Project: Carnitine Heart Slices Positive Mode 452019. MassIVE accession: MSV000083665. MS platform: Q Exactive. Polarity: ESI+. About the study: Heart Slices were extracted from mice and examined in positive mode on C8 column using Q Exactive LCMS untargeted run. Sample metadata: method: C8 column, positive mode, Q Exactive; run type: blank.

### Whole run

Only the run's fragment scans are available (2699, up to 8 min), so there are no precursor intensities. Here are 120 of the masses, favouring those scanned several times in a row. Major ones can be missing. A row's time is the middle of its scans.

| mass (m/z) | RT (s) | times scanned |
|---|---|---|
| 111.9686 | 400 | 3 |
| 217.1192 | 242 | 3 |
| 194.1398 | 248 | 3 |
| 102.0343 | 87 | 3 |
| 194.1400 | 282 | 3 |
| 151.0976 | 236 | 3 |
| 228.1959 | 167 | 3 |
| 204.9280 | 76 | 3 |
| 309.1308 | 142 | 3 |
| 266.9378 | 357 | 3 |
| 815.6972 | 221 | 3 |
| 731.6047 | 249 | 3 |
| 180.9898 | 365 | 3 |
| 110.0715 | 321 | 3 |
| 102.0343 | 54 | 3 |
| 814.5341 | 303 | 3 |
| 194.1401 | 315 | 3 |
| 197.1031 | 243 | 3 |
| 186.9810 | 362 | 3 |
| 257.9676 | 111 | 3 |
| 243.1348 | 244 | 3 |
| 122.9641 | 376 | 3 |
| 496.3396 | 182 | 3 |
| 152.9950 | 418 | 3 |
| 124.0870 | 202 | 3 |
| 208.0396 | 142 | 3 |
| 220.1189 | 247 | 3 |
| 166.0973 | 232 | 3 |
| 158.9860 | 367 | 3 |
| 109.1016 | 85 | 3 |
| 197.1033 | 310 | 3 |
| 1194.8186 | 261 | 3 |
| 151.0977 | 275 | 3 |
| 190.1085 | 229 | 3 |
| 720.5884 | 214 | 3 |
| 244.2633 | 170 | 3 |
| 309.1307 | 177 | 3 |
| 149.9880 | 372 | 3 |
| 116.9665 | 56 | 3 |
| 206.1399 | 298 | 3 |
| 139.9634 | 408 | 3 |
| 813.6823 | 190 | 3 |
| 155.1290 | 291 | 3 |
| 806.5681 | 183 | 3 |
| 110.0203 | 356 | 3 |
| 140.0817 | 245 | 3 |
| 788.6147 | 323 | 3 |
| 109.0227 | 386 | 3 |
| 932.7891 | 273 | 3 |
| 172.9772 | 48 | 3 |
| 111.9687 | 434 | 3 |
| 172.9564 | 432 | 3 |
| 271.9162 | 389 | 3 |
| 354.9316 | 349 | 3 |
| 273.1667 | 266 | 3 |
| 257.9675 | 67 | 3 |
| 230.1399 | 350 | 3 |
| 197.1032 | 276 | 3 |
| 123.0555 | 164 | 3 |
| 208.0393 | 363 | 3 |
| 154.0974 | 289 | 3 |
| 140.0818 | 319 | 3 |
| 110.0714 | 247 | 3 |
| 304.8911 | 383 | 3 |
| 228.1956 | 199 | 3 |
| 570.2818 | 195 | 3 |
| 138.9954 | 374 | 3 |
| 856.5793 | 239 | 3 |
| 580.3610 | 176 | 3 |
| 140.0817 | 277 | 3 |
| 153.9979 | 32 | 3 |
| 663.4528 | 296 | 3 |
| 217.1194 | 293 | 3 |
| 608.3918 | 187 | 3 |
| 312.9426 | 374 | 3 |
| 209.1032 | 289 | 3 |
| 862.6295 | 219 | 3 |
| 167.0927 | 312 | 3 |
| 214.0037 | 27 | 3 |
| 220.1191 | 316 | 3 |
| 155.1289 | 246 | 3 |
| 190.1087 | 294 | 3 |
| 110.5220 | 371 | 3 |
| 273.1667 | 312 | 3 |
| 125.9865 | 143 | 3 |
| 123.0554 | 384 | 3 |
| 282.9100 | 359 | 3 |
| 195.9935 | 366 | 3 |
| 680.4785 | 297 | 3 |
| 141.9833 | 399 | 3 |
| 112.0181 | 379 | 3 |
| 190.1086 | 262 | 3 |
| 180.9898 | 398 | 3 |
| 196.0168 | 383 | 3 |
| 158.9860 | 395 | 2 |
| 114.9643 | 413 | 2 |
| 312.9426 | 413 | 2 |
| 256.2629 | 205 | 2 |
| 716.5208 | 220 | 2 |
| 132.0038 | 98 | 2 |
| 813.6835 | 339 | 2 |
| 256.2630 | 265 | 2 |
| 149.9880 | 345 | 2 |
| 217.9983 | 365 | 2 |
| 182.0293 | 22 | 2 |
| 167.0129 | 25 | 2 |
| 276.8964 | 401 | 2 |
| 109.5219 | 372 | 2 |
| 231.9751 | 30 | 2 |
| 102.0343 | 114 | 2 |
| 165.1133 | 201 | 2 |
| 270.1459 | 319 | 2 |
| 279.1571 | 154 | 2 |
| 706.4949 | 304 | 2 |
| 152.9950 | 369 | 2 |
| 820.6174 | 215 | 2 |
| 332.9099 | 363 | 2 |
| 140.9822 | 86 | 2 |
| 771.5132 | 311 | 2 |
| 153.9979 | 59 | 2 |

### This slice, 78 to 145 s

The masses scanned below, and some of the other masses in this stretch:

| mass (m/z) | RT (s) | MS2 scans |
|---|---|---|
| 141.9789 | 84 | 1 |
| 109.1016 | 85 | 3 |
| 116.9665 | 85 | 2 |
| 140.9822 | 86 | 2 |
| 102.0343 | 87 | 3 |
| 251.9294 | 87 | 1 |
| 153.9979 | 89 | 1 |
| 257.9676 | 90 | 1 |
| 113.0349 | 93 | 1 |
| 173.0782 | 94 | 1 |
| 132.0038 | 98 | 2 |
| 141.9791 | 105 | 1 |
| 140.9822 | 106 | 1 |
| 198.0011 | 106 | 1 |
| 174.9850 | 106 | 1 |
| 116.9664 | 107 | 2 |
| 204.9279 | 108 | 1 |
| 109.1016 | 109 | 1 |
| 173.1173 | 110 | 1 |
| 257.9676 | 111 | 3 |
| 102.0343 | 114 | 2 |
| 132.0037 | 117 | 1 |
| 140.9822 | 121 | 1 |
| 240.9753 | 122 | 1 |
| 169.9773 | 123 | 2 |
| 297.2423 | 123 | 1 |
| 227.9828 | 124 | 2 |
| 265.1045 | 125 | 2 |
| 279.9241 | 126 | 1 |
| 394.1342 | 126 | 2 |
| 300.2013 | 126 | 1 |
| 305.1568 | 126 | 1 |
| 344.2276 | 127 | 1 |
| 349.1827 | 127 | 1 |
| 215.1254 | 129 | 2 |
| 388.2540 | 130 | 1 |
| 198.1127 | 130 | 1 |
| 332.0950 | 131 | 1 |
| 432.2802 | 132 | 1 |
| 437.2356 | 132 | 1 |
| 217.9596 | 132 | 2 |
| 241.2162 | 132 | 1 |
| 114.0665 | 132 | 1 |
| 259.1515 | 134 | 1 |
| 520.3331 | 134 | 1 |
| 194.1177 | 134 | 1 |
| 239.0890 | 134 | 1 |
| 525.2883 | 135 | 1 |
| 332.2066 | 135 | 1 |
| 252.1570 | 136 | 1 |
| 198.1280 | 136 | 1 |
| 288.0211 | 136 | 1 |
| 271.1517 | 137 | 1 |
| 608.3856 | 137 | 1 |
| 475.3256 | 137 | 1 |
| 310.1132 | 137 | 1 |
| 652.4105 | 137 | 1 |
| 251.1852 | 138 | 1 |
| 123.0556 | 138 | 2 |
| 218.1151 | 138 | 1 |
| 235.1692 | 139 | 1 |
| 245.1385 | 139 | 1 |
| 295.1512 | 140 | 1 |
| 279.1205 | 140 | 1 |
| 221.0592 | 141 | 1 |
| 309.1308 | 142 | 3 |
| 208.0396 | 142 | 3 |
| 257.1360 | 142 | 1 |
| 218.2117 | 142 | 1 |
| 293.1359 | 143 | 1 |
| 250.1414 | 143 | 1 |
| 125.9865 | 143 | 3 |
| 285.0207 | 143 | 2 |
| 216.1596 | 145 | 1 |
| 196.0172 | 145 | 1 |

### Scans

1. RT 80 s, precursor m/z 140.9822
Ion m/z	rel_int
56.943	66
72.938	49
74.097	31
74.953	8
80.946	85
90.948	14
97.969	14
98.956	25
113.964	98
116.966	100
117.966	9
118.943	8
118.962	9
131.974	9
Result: Reads as inorganic or metal-containing ion.

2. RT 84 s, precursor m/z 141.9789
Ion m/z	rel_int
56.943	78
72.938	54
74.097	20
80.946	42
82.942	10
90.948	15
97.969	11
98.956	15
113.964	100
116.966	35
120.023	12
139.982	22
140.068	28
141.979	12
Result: Reads as inorganic or metal-containing ion.

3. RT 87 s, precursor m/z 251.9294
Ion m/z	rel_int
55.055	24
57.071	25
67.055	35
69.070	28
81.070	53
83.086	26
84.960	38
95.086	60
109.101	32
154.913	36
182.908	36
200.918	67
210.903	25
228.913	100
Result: Unassigned.

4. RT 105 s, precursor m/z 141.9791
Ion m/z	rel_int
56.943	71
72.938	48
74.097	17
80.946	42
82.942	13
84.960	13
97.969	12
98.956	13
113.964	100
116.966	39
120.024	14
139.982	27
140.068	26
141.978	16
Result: Reads as inorganic or metal-containing ion.

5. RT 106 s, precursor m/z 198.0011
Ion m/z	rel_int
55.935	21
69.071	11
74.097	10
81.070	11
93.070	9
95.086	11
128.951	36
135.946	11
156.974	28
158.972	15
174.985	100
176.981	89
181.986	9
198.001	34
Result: No annotation.

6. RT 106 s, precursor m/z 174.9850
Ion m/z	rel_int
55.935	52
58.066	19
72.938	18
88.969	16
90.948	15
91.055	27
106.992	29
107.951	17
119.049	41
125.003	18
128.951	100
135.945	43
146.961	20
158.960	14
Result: No confident match or formula.

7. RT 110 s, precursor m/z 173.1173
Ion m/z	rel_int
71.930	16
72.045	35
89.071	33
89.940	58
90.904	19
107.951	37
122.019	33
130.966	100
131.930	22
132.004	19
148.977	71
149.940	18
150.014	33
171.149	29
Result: Unassigned.

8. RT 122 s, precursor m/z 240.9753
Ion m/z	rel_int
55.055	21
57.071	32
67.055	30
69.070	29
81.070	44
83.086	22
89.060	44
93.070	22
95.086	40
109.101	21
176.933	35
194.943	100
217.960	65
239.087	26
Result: No confident match or formula.

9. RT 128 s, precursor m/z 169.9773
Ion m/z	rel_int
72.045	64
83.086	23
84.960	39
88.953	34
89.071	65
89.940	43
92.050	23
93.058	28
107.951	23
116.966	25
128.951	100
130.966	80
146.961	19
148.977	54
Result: Reads as inorganic or metal-containing ion.

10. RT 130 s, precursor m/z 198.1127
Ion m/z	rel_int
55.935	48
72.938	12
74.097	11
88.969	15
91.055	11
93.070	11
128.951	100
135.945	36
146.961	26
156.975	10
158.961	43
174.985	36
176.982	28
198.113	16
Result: Ion formula probably C10H16NO3+. This scan alone may not settle the call. Some main peaks are unassigned, so the spectrum may be mixed.

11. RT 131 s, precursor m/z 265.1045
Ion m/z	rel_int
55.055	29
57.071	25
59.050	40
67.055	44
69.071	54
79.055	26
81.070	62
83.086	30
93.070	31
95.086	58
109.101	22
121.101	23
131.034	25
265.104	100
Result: Likely formula C12H18O5 ([M+Na]+, ion C12H18NaO5+).
Assigned peaks: m/z 265.104 precursor | m/z 131.034 C5H7O4+ | m/z 121.101 C9H13+ | m/z 109.101 C8H13+ | m/z 95.086 C7H11+ | m/z 93.070 C7H9+ | m/z 83.086 C6H11+ | m/z 81.070 C6H9+ | m/z 79.055 C6H7+ | m/z 69.071 C5H9+ | m/z 67.055 C5H7+ | m/z 59.050 C3H7O+ | m/z 57.071 C4H9+ | m/z 55.055 C4H7+

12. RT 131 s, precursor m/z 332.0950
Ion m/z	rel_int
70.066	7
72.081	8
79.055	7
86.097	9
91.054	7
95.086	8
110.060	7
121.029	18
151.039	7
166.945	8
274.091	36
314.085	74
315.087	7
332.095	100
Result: Tentatively N-acetylneuraminate, CC(=O)NC1C(O)CC(O)(C(=O)O)OC1C(O)C(O)CO or a related isomer (C11H19NO9, [M+Na]+). This scan alone may not settle the call.
Assigned peaks: m/z 332.095 precursor | m/z 314.085 C11H17NNaO8+ | m/z 274.091 C9H17NNaO7+ | m/z 151.039 C8H7O3+ | m/z 121.029 C7H5O2+ | m/z 110.060 C6H8NO+ | m/z 95.086 C7H11+ | m/z 91.054 C7H7+ | m/z 86.097 C5H12N+ | m/z 79.055 C6H7+ | m/z 72.081 C4H10N+ | m/z 70.066 C4H8N+
Ranked candidates for C11H19NO9 [M+Na]+: N-acetylneuraminate, CC(=O)NC1C(O)CC(O)(C(=O)O)OC1C(O)C(O)CO: 34% | CC(=O)NC(C(O)C(O)CO)C1OC(O)(C(=O)O)CC1O: 18% | Aceneuramic acid, CC(=O)NC(C(O)CC(=O)C(=O)O)C(O)C(O)C(O)CO: 11% | CC(=O)NC1C(O)CC(O)(C(=O)O)OC(C(O)CO)C1O: 5% | 3-acetamido-4,6,7,8,9-pentahydroxy-2-oxononanoic acid, CC(=O)NC(C(=O)C(=O)O)C(O)CC(O)C(O)C(O)CO: 4% | not listed: 28%

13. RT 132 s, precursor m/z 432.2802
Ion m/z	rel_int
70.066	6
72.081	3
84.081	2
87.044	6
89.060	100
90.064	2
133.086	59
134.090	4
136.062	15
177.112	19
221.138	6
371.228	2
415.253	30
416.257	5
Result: [M+NH4]+ of C18H38O10, probably Nonaethylene glycol, OCCOCCOCCOCCOCCOCCOCCOCCOCCO. Likely class: Organooxygen compounds.
Assigned peaks: m/z 415.253 C18H39O10+ | m/z 221.138 C10H21O5+ (*CCOCCOCCOCCOCCO) | m/z 177.112 C8H17O4+ (*CCOCCOCCOCCO) | m/z 133.086 C6H13O3+ (*CCOCCOCCO) | m/z 89.060 C4H9O2+ (*CCOCCO) | m/z 87.044 C4H7O2+
Ranked candidates for C18H38O10 [M+NH4]+: Nonaethylene glycol, OCCOCCOCCOCCOCCOCCOCCOCCOCCO: 75% | not listed: 25%

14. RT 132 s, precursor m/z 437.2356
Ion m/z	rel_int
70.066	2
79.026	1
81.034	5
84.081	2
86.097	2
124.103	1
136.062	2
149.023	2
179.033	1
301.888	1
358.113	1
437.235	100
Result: Elutes with scan 13, and the two masses fit one molecule, C18H38O10, as [M+NH4]+ there and [M+Na]+ here. Without that clue: Low-mass fragments fit 86.097 C5H12N+, 84.081 C5H10N+, 81.034 C5H5O+, 70.066 C4H8N+. Possible markers: 86.097 (leucine or isoleucine immonium), 84.081 (lysine or pipecolate immonium), 70.066 (proline immonium).

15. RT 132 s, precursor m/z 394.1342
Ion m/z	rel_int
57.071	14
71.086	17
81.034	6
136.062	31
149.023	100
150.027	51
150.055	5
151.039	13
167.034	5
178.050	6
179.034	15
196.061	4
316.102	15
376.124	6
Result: Likely formula C15H23NO11 ([M+H]+, ion C15H24NO11+).
Assigned peaks: m/z 376.124 C15H22NO10+ | m/z 316.102 C13H18NO8+ | m/z 196.061 C9H10NO4+ | m/z 179.034 C9H7O4+ | m/z 178.050 C9H8NO3+ | m/z 167.034 C8H7O4+ | m/z 151.039 C8H7O3+ | m/z 150.055 C8H8NO2+ | m/z 149.023 C8H5O3+ | m/z 136.062 C4H10NO4+ | m/z 81.034 C5H5O+ | m/z 71.086 C5H11+ | m/z 57.071 C4H9+
Ranked candidates for C15H23NO11 [M+H]+: CC(=O)NC1C(O)CC(O)(C(=O)O)OC1C(OC(C)=O)C(O)COC(C)=O: 18% | CC(=O)NC(C(O)CC(=O)C(=O)O)C(O)C(OC(C)=O)C(O)COC(C)=O: 4% | CC(=O)NC1C(O)CC(O)(C(=O)O)OC1C(O)C(COC(C)=O)OC(C)=O: 4% | not listed: 74%

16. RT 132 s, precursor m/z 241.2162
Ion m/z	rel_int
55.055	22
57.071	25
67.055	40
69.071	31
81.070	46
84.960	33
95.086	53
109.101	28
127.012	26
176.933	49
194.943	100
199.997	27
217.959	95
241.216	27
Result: Ion formula C15H29O2+; adduct and structure open.
Assigned peaks: m/z 241.216 precursor | m/z 109.101 C8H13+ | m/z 95.086 C7H11+ | m/z 81.070 C6H9+ | m/z 69.071 C5H9+ | m/z 67.055 C5H7+ | m/z 57.071 C4H9+ | m/z 55.055 C4H7+

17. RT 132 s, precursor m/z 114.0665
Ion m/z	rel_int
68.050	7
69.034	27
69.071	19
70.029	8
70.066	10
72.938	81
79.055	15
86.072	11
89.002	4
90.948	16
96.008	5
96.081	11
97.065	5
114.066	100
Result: Ion formula probably C4H8N3O+. This scan alone may not settle the call.

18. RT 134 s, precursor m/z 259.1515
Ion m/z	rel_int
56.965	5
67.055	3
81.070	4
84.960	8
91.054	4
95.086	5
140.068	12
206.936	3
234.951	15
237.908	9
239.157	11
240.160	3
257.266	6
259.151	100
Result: Low-mass fragments fit 95.086 C7H11+, 91.054 C7H7+, 81.070 C6H9+, 67.055 C5H7+. Possible markers: 91.054 (benzyl or tropylium).

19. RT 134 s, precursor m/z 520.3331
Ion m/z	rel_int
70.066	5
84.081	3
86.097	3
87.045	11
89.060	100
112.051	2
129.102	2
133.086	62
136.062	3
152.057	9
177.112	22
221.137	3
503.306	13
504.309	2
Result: Tentative: undecaethylene glycol (C22H46O12, [M+NH4]+), OCCOCCOCCOCCOCCOCCOCCOCCOCCOCCOCCO, or a close isomer. Belongs to Organooxygen compounds.
Assigned peaks: m/z 503.306 C22H47O12+ | m/z 177.112 C8H17O4+ | m/z 133.086 C6H13O3+ | m/z 89.060 C4H9O2+ | m/z 87.045 C4H7O2+

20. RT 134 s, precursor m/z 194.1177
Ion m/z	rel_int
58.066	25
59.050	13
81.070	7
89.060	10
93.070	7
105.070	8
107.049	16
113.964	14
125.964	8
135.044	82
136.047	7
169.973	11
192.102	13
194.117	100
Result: Likely formula C11H15NO2 ([M+H]+, ion C11H16NO2+).
Assigned peaks: m/z 194.117 precursor | m/z 135.044 C8H7O2+ | m/z 107.049 C7H7O+ | m/z 105.070 C8H9+ | m/z 93.070 C7H9+ | m/z 81.070 C6H9+ | m/z 59.050 C3H7O+ | m/z 58.066 C3H8N+

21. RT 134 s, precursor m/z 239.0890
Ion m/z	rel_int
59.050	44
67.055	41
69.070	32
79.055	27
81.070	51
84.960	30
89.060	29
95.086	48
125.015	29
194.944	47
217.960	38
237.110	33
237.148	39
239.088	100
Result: Low-mass fragments fit 95.086 C7H11+, 89.060 C4H9O2+, 81.070 C6H9+, 79.055 C6H7+, 69.070 C5H9+, 67.055 C5H7+, 59.050 C3H7O+. Possible markers: 89.060 (polyethylene glycol unit).

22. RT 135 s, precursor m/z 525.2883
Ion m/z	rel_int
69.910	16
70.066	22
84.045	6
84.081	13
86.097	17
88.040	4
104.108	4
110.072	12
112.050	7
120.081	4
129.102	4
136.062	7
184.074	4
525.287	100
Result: Comes out with scan 19, and together they fit one molecule, C22H46O12, as [M+NH4]+ there and [M+Na]+ here. From this scan alone: Low-mass fragments fit 120.081 C8H10N+, 112.050 C4H6N3O+, 110.072 C5H8N3+, 104.108 C5H14NO+, 88.040 C3H6NO2+, 86.097 C5H12N+, 84.081 C5H10N+, 84.045 C4H6NO+, 70.066 C4H8N+. Possible markers: 120.081 (phenylalanine immonium), 110.072 (histidine immonium), 104.108 (choline).

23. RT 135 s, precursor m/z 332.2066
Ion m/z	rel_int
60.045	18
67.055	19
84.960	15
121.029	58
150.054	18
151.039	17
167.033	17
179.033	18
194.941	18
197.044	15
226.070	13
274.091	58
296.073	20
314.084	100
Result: Low-mass fragments fit 67.055 C5H7+, 60.045 C2H6NO+.

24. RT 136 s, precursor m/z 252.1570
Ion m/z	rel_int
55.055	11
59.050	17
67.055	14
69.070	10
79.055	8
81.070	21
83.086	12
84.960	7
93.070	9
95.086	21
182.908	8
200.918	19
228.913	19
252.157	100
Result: Ion formula probably C12H23NNaO3+. This ion alone may not settle the call.
Assigned peaks: m/z 252.157 precursor | m/z 95.086 C7H11+ | m/z 93.070 C7H9+ | m/z 83.086 C6H11+ | m/z 81.070 C6H9+ | m/z 79.055 C6H7+ | m/z 69.070 C5H9+ | m/z 67.055 C5H7+ | m/z 59.050 C3H7O+ | m/z 55.055 C4H7+

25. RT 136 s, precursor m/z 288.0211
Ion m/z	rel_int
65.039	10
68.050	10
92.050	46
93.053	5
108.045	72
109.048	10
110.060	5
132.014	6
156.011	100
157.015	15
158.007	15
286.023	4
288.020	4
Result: Tentatively Cc1onc(NS(=O)(=O)c2ccc(N)cc2)c1Cl (C10H10ClN3O3S, [M+H]+). This scan alone may not settle the call.
Assigned peaks: m/z 288.020 precursor | m/z 156.011 C6H6NO2S+ | m/z 110.060 C6H8NO+ | m/z 108.045 C6H6NO+ | m/z 92.050 C6H6N+ | m/z 68.050 C4H6N+ | m/z 65.039 C5H5+
Ranked candidates for C10H10ClN3O3S [M+H]+: Cc1onc(NS(=O)(=O)c2ccc(N)cc2)c1Cl: 60% | not listed: 40%

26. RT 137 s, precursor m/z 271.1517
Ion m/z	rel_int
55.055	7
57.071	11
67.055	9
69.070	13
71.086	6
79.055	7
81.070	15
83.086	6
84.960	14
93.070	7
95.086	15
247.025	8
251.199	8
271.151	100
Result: Low-mass fragments fit 95.086 C7H11+, 93.070 C7H9+, 83.086 C6H11+, 81.070 C6H9+, 79.055 C6H7+, 71.086 C5H11+, 69.070 C5H9+, 67.055 C5H7+, 57.071 C4H9+, 55.055 C4H7+.

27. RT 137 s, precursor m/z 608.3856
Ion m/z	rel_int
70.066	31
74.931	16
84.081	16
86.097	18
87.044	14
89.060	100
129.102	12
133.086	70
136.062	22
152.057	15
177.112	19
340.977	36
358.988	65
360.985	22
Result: Ion formula probably C26H58NO14+.
Assigned peaks: m/z 177.112 C8H17O4+ | m/z 152.057 C4H10NO5+ | m/z 133.086 C6H13O3+ | m/z 89.060 C4H9O2+ | m/z 87.044 C4H7O2+

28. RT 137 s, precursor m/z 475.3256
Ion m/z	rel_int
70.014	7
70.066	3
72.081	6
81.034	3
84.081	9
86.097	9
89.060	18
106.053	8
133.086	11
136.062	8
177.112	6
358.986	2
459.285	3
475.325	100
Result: Low-mass fragments fit 89.060 C4H9O2+, 86.097 C5H12N+, 84.081 C5H10N+, 81.034 C5H5O+, 72.081 C4H10N+, 70.066 C4H8N+. Possible markers: 89.060 (polyethylene glycol unit), 86.097 (leucine or isoleucine immonium), 84.081 (lysine or pipecolate immonium).

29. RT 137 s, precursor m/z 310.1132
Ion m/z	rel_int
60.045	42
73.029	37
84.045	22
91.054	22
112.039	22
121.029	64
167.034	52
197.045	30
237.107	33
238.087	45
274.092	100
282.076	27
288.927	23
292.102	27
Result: Tentatively N-acetylneuraminate, CC(=O)NC1C(O)CC(O)(C(=O)O)OC1C(O)C(O)CO or a related isomer (C11H19NO9, [M+H]+).
Assigned peaks: m/z 292.102 C11H18NO8+ | m/z 274.092 C11H16NO7+ | m/z 197.045 C9H9O5+ | m/z 167.034 C8H7O4+ | m/z 121.029 C7H5O2+ | m/z 112.039 C5H6NO2+ | m/z 91.054 C7H7+ | m/z 84.045 C4H6NO+ | m/z 73.029 C3H5O2+ | m/z 60.045 C2H6NO+
Ranked candidates for C11H19NO9 [M+H]+: N-acetylneuraminate, CC(=O)NC1C(O)CC(O)(C(=O)O)OC1C(O)C(O)CO: 27% | Aceneuramic acid, CC(=O)NC(C(O)CC(=O)C(=O)O)C(O)C(O)C(O)CO: 14% | CC(=O)NC(C(O)C(O)CO)C1OC(O)(C(=O)O)CC1O: 7% | CC(=O)NC1C(O)CC(O)(C(=O)O)OC(C(O)CO)C1O: 6% | CC(=O)NC1C(C(=O)O)OC(C(O)C(O)CO)C(O)C1O: 5% | not listed: 41%

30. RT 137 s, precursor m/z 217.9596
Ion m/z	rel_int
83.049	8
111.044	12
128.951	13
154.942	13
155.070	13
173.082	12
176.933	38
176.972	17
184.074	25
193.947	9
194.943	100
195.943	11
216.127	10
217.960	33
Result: Reads as inorganic or metal-containing ion. This scan alone may not settle the call.

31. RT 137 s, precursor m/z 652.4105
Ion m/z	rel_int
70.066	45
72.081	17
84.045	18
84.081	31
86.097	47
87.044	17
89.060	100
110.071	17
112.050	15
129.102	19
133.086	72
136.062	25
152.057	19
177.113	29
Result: Ion formula probably C28H62NO15+. This spectrum alone may not be enough to confirm it.
Assigned peaks: m/z 177.113 C8H17O4+ | m/z 152.057 C4H10NO5+ | m/z 133.086 C6H13O3+ | m/z 89.060 C4H9O2+ | m/z 87.044 C4H7O2+

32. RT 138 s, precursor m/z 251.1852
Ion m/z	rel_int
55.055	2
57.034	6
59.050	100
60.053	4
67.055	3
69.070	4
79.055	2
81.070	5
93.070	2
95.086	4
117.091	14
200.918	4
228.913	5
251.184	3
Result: Tentatively Tetrapropylene glycol, CC(O)COC(C)COC(C)COC(C)CO (C12H26O5, [M+H]+). Likely class: Organooxygen compounds.
Assigned peaks: m/z 251.184 precursor | m/z 117.091 C6H13O2+ | m/z 95.086 C7H11+ | m/z 81.070 C6H9+ | m/z 59.050 C3H7O+ | m/z 57.034 C3H5O+
Ranked candidates for C12H26O5 [M+H]+: Tetrapropylene glycol, CC(O)COC(C)COC(C)COC(C)CO: 51% | CC(O)COCC(C)OC(C)COCC(C)O: 7% | 1-[2-[2-(2-hydroxypropoxy)propoxy]propoxy]propan-2-ol, CC(O)COCC(C)OCC(C)OCC(C)O: 6% | 3-[3-[3-(3-hydroxypropoxy)propoxy]propoxy]propan-1-ol, OCCCOCCCOCCCOCCCO: 4% | not listed: 32%

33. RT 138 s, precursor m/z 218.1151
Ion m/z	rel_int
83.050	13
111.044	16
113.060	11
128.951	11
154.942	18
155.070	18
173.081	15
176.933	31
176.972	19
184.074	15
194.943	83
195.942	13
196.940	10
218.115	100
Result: Ion formula C11H17NNaO2+; adduct and structure open. This ion alone may not settle the call.

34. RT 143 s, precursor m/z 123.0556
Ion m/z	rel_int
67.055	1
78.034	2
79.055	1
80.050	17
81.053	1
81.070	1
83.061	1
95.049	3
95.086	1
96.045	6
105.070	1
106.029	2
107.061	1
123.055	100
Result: Tentatively Nicotinamide, NC(=O)c1cccnc1 or a related isomer (C6H6N2O, [M+H]+). Likely class: Pyridines and derivatives.
Assigned peaks: m/z 123.055 precursor | m/z 106.029 C6H4NO+ | m/z 96.045 C5H6NO+ | m/z 80.050 C5H6N+ | m/z 78.034 C5H4N+ | m/z 67.055 C5H7+
Ranked candidates for C6H6N2O [M+H]+: Nicotinamide, NC(=O)c1cccnc1: 42% | not listed: 58%

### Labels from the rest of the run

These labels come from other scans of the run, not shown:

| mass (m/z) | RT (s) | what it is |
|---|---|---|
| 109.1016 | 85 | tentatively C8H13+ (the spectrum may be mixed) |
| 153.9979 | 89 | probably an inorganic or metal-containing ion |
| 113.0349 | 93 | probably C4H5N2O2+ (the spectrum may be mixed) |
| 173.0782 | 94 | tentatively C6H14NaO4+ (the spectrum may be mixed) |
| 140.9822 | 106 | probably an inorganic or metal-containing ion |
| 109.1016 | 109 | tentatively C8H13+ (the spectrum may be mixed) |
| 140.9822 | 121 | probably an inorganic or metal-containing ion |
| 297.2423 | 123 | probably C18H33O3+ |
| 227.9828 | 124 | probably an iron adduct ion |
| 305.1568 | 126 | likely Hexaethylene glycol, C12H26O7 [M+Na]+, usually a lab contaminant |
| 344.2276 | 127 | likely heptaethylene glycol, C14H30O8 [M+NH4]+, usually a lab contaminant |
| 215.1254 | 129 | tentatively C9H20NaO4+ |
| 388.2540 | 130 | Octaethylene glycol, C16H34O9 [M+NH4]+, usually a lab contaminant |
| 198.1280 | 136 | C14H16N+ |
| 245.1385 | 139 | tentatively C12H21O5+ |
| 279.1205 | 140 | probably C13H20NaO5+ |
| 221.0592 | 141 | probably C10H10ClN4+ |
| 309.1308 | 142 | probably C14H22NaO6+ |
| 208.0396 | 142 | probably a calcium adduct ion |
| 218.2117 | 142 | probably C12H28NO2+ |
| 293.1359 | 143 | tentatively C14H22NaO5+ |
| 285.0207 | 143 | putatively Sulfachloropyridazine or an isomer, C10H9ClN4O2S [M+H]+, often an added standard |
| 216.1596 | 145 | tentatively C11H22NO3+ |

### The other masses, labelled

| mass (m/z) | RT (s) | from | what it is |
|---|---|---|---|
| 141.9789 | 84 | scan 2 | probably an inorganic or metal-containing ion |
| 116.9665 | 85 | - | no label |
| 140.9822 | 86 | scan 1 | probably an inorganic or metal-containing ion |
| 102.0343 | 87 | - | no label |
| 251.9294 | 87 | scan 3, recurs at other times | no label (perhaps background, or a peak's tail) |
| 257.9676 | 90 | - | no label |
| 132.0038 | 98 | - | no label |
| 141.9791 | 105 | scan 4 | probably an inorganic or metal-containing ion |
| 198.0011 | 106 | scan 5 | no label |
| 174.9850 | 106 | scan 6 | no label |
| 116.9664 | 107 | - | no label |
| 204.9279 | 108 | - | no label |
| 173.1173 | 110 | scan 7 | no label |
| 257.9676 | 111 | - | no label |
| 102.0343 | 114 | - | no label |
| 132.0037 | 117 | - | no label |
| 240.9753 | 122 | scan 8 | no label |
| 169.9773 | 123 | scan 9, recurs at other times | probably an inorganic or metal-containing ion (perhaps background, or a peak's tail) |
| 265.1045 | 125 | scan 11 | probably C12H18O5 [M+Na]+ |
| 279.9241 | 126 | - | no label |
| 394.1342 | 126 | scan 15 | probably C15H23NO11 [M+H]+ |
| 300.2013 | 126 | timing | probably [M+NH4]+ of the molecule that gives 305.1568 (likely Hexaethylene glycol), usually a lab contaminant |
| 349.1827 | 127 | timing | probably [M+Na]+ of the molecule that gives 344.2276 (likely heptaethylene glycol), usually a lab contaminant |
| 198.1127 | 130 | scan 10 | tentatively C10H16NO3+ (the spectrum may be mixed) |
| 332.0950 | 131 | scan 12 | tentatively N-acetylneuraminate or an isomer, C11H19NO9 [M+Na]+ |
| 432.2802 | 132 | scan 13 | likely Nonaethylene glycol, C18H38O10 [M+NH4]+, usually a lab contaminant |
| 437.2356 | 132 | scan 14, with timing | probably [M+Na]+ of the molecule that gives 432.2802 (likely Nonaethylene glycol), usually a lab contaminant |
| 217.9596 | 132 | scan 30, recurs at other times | probably an inorganic or metal-containing ion (perhaps background, or a peak's tail) |
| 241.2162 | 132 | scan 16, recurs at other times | C15H29O2+ (perhaps background, or a peak's tail) |
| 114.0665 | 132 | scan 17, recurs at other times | tentatively C4H8N3O+ (perhaps background, or a peak's tail) |
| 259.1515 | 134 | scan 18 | no label |
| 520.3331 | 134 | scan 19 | tentatively undecaethylene glycol or an isomer, C22H46O12 [M+NH4]+, usually a lab contaminant |
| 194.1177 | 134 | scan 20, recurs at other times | probably C11H15NO2 [M+H]+ (perhaps background, or a peak's tail) |
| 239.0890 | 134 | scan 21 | no label |
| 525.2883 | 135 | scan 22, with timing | probably [M+Na]+ of the molecule that gives 520.3331 (tentatively undecaethylene glycol or an isomer), usually a lab contaminant |
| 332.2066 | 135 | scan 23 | no label |
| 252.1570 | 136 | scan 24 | tentatively C12H23NNaO3+ |
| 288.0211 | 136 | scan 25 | tentatively Cc1onc(NS(=O)(=O)c2ccc(N)cc2)c1Cl, C10H10ClN3O3S [M+H]+, often an added standard |
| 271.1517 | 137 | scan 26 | no label |
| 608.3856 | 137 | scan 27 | tentatively C26H58NO14+ |
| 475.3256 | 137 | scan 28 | no label |
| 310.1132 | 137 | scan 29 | tentatively N-acetylneuraminate or an isomer, C11H19NO9 [M+H]+ |
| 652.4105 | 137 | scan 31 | tentatively C28H62NO15+ |
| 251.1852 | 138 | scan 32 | tentatively Tetrapropylene glycol, C12H26O5 [M+H]+, usually a lab contaminant |
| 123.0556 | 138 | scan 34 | tentatively Nicotinamide or an isomer, C6H6N2O [M+H]+ |
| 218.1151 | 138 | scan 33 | probably C11H17NNaO2+ |
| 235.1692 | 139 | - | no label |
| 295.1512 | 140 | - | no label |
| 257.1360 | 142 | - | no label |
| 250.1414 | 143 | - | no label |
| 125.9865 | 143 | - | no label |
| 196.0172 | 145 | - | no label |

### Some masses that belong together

- At 126 s, 2 masses probably come from one molecule, likely Hexaethylene glycol (C12H26O7), usually a lab contaminant: 305.1568 [M+Na]+ and 300.2013 [M+NH4]+.
- At 127 s, 2 masses probably come from one molecule, likely heptaethylene glycol (C14H30O8), usually a lab contaminant: 344.2276 [M+NH4]+ and 349.1827 [M+Na]+.
- At 132 s, 2 masses probably come from one molecule, likely Nonaethylene glycol (C18H38O10), usually a lab contaminant: 432.2802 [M+NH4]+ and 437.2356 [M+Na]+.
- At 134 s, 2 masses probably come from one molecule, tentatively undecaethylene glycol or an isomer (C22H46O12), usually a lab contaminant: 520.3331 [M+NH4]+ and 525.2883 [M+Na]+.